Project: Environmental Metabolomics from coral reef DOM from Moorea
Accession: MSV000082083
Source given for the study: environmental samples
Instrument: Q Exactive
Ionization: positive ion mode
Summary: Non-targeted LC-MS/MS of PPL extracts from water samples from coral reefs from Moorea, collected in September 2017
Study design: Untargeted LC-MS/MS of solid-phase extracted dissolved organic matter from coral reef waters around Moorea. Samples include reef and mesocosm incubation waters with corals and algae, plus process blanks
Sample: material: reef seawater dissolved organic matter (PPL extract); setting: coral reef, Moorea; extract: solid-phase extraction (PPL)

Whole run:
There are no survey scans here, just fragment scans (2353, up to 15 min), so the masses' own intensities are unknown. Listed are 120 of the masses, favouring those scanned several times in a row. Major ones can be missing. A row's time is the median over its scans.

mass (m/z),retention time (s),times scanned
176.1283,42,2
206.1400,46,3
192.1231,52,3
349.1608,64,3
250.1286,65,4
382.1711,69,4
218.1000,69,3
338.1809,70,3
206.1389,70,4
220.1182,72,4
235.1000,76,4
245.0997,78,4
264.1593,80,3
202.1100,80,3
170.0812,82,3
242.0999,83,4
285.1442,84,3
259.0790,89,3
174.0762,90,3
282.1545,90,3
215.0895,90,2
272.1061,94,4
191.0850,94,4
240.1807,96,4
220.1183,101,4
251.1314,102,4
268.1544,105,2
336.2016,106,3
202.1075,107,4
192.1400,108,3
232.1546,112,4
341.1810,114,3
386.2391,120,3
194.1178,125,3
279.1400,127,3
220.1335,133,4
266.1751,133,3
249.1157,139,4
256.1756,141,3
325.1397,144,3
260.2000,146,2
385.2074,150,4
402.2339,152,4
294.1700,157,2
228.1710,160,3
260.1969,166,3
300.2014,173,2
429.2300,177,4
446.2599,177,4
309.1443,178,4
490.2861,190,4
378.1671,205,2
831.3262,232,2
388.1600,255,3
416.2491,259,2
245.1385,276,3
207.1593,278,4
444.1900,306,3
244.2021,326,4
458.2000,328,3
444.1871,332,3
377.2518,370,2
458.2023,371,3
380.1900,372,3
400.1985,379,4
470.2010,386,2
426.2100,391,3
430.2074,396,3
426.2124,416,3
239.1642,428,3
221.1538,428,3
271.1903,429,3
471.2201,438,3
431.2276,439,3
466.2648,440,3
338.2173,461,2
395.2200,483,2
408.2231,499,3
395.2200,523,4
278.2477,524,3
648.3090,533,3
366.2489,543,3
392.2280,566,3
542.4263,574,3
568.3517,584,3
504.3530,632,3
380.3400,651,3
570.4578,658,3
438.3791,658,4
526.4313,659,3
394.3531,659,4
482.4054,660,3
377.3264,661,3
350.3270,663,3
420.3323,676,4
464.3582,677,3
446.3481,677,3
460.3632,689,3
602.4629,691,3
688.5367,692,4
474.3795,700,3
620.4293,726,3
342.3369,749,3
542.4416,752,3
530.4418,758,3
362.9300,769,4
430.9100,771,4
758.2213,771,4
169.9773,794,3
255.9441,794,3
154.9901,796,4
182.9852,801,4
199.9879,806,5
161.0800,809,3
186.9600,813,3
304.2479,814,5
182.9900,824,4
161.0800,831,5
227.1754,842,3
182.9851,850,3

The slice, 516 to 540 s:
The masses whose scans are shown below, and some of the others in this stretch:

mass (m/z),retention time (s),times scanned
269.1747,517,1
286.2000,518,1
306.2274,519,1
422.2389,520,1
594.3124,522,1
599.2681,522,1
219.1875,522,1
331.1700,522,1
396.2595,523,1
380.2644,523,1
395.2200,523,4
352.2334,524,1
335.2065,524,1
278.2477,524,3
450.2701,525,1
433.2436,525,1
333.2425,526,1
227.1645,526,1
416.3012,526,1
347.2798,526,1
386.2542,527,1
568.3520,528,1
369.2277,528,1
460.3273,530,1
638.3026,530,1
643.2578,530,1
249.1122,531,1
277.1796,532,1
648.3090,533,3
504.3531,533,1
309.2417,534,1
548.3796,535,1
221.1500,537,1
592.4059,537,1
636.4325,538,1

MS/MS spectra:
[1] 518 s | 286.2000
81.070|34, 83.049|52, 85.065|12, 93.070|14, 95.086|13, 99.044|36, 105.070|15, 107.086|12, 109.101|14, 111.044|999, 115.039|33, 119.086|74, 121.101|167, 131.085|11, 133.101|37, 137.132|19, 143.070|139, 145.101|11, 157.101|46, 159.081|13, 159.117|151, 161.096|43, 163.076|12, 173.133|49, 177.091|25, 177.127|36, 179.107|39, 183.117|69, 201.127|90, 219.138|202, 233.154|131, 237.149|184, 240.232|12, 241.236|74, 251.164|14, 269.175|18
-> Ion C15H28NO4+, likely [M+NH4]+ of C15H24O4; structure open.

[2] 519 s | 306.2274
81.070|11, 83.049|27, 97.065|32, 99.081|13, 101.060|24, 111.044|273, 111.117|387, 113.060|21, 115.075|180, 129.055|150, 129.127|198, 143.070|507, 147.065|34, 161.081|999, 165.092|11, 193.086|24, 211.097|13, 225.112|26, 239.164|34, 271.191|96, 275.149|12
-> Ion C15H32NO5+, likely [M+NH4]+ of C15H28O5; structure open.

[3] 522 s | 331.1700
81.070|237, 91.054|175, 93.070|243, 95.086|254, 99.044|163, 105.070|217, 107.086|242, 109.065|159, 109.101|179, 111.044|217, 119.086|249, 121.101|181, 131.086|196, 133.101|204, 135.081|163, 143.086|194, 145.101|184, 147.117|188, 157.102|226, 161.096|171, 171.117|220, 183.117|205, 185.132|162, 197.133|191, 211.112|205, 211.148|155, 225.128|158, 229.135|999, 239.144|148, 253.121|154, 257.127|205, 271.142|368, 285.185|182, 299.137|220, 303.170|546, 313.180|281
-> Low-mass fragments fit 119.086 C9H11+, 107.086 C8H11+, 95.086 C7H11+, 93.070 C7H9+, 81.070 C6H9+.

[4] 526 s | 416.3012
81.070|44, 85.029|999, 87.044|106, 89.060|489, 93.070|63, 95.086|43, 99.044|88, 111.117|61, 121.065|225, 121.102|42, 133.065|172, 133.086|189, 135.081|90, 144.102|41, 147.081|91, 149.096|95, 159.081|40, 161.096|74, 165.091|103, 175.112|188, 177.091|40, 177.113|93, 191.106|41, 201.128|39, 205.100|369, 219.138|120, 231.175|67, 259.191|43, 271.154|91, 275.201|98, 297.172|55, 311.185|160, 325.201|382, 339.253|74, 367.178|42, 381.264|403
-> Level 3: CAR 15:1;O2 | C22H41NO6 | [M+H]+.

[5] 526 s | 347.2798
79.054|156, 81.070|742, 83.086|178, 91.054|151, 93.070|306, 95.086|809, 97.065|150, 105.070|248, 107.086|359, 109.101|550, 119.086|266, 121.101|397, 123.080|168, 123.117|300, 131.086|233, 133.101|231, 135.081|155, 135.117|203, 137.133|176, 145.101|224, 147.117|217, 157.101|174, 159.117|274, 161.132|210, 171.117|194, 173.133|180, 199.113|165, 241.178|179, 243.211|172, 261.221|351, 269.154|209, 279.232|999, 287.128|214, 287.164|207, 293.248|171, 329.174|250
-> Ion C19H39O5+, likely [M+H]+ of C19H38O5; structure open. Class: Fatty Acyls.
Candidates for C19H38O5 [M+H]+, with the chance of each: methyl 9,10,18-trihydroxyoctadecanoate, COC(=O)CCCCCCCC(O)C(O)CCCCCCCCO, p=4%; 9,18-dihydroxy-10-methoxyoctadecanoic acid, COC(CCCCCCCCO)C(O)CCCCCCCC(=O)O, p=4%; 10,18-dihydroxy-9-methoxyoctadecanoic acid, COC(CCCCCCCC(=O)O)C(O)CCCCCCCCO, p=4%; something else, p=88%

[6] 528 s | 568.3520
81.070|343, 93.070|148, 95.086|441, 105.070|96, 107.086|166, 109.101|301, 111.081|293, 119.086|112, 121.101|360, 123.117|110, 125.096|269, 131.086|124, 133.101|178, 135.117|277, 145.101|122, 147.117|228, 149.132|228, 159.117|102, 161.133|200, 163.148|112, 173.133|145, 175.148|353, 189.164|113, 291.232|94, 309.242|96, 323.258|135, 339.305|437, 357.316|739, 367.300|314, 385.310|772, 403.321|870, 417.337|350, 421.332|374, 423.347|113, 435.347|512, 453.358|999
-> Low-mass fragments fit 121.101 C9H13+, 111.081 C7H11O+, 109.101 C8H13+, 95.086 C7H11+, 81.070 C6H9+. Candidate ion formulas, none certain: C27H56NO7P2+, score 0.20.

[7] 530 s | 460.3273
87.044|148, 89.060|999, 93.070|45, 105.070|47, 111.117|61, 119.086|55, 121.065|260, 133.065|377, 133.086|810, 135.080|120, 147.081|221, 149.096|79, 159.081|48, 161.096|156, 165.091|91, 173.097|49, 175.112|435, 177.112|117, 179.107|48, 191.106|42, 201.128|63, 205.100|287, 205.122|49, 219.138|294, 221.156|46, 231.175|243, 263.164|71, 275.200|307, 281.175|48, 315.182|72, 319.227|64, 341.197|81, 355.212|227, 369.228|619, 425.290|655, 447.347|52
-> Ion C24H46NO7+, likely [M+NH4]+ of C24H42O7; structure open. Class: Benzene and substituted derivatives.

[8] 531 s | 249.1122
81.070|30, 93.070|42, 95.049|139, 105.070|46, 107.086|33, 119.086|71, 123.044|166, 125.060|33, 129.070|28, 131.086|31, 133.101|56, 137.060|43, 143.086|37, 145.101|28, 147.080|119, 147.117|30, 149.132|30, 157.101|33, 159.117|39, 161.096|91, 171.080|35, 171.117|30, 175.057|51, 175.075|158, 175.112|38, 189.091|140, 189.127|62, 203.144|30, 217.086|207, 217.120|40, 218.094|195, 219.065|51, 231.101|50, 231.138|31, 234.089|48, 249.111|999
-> The ion is C14H17O4+.

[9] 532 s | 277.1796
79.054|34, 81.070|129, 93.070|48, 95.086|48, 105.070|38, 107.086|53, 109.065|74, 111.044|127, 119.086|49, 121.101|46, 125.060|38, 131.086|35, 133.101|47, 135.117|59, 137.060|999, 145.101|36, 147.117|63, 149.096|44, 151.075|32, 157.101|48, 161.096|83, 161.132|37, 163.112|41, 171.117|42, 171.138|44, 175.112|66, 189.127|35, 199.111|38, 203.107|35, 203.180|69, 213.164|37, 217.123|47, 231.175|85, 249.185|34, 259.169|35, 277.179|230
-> The ion is C17H25O3+.

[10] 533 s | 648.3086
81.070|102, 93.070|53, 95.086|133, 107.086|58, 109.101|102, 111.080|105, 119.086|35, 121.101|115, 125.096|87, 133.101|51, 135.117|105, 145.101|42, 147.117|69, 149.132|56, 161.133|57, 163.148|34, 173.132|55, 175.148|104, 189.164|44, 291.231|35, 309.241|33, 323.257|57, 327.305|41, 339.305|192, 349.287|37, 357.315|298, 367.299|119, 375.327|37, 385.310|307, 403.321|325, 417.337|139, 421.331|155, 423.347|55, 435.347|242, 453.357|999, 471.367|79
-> Low-mass fragments fit 135.117 C10H15+, 121.101 C9H13+, 111.080 C7H11O+, 109.101 C8H13+, 95.086 C7H11+.

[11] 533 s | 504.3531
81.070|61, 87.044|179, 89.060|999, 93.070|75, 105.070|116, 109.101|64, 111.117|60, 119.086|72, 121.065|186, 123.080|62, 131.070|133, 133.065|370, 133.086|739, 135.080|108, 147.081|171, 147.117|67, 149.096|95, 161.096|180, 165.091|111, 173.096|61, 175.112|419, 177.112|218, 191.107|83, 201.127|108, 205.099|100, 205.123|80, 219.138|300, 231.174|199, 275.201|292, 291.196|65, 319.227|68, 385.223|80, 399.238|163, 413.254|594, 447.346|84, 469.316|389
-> Ion C26H50NO8+, likely [M+NH4]+ of C26H46O8; structure open.

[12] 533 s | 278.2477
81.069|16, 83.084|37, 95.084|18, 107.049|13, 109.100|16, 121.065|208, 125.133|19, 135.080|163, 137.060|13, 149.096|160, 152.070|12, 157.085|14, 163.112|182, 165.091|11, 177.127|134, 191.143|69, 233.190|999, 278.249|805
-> The ion is C18H32NO+.

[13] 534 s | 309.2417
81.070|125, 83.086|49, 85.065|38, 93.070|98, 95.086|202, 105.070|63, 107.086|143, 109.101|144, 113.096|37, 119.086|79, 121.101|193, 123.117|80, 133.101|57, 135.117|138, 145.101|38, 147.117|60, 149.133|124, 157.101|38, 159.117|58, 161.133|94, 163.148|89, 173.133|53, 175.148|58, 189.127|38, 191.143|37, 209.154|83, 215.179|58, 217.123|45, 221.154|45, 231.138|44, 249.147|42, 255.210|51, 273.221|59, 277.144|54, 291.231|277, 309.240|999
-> Level 3: related to the [M+H-H2O]+ ion of terpestacin, CC1=CCC2(C)C(=O)C(O)=C(C(C)CO)C2CC=C(C)C(O)CCC(C)=CCC1, with -C6H4 (-76.0313 Da). Ion formula C19H33O3+. The formula is firmer than the structure.

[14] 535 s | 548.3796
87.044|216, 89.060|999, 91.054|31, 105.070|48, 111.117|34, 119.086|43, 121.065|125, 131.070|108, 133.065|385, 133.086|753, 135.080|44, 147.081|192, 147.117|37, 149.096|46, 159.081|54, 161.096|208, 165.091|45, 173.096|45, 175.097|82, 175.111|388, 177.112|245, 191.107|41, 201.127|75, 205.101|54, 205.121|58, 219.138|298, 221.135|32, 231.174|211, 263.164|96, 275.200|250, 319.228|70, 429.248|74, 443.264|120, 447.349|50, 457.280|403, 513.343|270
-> Ion C28H54NO9+, likely [M+NH4]+ of C28H50O9; structure open.

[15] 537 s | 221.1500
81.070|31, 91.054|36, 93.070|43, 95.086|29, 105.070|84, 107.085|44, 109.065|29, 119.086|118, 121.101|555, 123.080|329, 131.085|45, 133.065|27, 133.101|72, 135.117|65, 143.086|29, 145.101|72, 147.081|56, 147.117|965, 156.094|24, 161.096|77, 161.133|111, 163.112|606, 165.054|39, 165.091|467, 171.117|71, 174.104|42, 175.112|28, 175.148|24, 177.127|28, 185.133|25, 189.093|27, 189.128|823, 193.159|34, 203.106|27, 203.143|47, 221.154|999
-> Unassigned.

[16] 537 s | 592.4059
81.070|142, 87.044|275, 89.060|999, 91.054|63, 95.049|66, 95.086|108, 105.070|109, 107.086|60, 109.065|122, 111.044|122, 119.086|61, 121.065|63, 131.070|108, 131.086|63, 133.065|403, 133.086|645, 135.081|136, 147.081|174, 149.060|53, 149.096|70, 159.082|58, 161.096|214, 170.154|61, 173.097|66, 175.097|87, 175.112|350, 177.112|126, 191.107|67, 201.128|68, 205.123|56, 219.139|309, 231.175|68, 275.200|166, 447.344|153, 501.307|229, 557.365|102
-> Ion C30H58NO10+, likely [M+NH4]+ of C30H54O10; structure open.

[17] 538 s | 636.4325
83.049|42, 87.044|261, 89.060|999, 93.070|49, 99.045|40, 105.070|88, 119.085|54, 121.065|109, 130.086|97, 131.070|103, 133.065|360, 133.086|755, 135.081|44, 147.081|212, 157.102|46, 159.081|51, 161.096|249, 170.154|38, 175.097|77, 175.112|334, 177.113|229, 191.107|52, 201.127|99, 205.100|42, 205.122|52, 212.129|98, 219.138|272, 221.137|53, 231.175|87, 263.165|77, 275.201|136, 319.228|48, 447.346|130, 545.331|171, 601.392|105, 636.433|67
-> Ion C32H62NO11+, likely [M+NH4]+ of C32H58O11; structure open.

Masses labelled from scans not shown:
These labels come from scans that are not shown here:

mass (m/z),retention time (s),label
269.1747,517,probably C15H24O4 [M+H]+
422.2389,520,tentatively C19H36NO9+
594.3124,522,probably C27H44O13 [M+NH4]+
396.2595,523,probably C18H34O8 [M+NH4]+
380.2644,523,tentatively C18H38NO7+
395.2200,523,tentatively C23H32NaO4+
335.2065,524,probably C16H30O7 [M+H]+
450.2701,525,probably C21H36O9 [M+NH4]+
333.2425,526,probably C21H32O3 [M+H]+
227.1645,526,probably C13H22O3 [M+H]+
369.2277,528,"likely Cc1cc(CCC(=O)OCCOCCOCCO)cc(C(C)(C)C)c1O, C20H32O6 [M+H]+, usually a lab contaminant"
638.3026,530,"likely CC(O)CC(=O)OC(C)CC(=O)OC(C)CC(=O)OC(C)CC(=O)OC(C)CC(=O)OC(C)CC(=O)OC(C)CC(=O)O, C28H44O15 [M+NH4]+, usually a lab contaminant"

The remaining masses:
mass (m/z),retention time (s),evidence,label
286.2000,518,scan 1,probably C15H24O4 [M+NH4]+
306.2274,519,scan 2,probably C15H28O5 [M+NH4]+
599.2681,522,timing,probably [M+Na]+ of the molecule that gives 594.3124 (C27H44O13)
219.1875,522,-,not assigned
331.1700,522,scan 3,not assigned
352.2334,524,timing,probably [M+NH4]+ of the molecule that gives 335.2065 (C16H30O7)
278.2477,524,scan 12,C18H32NO+
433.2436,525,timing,probably [M+H]+ of the molecule that gives 450.2701 (C21H36O9)
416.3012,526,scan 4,"CAR 15:1;O2, C22H41NO6 [M+H]+, though it lies in a PEG-type series"
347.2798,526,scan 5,probably C19H38O5 [M+H]+
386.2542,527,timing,"probably [M+NH4]+ of the molecule that gives 369.2277 (likely Cc1cc(CCC(=O)OCCOCCOCCO)cc(C(C)(C)C)c1O), usually a lab contaminant"
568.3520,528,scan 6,not assigned
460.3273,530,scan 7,"probably C24H42O7 [M+NH4]+, in a PEG-type series, so probably a contaminant"
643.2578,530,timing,"probably [M+Na]+ of the molecule that gives 638.3026 (C28H44O15), usually a lab contaminant"
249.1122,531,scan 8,C14H17O4+
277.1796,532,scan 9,C17H25O3+
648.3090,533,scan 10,not assigned
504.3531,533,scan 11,"probably C26H46O8 [M+NH4]+, in a PEG-type series, so probably a contaminant"
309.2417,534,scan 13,C19H33O3+
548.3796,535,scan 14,"probably C28H50O9 [M+NH4]+, in a PEG-type series, so probably a contaminant"
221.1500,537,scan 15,not assigned
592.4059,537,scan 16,"probably C30H54O10 [M+NH4]+, in a PEG-type series, so probably a contaminant"
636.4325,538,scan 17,"probably C32H58O11 [M+NH4]+, in a PEG-type series, so probably a contaminant"

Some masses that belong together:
- At 522 s, 2 masses probably come from one molecule, C27H44O13: 594.3124 [M+NH4]+ and 599.2681 [M+Na]+.
- At 524 s, 2 masses probably come from one molecule, C16H30O7: 335.2065 [M+H]+ and 352.2334 [M+NH4]+.
- At 525 s, 2 masses probably come from one molecule, C21H36O9: 450.2701 [M+NH4]+ and 433.2436 [M+H]+.
- At 528 s, 2 masses probably come from one molecule, likely Cc1cc(CCC(=O)OCCOCCOCCO)cc(C(C)(C)C)c1O (C20H32O6), usually a lab contaminant: 369.2277 [M+H]+ and 386.2542 [M+NH4]+.
- At 530 s, 2 masses probably come from one molecule, likely CC(O)CC(=O)OC(C)CC(=O)OC(C)CC(=O)OC(C)CC(=O)OC(C)CC(=O)OC(C)CC(=O)OC(C)CC(=O)O (C28H44O15), usually a lab contaminant: 638.3026 [M+NH4]+ and 643.2578 [M+Na]+.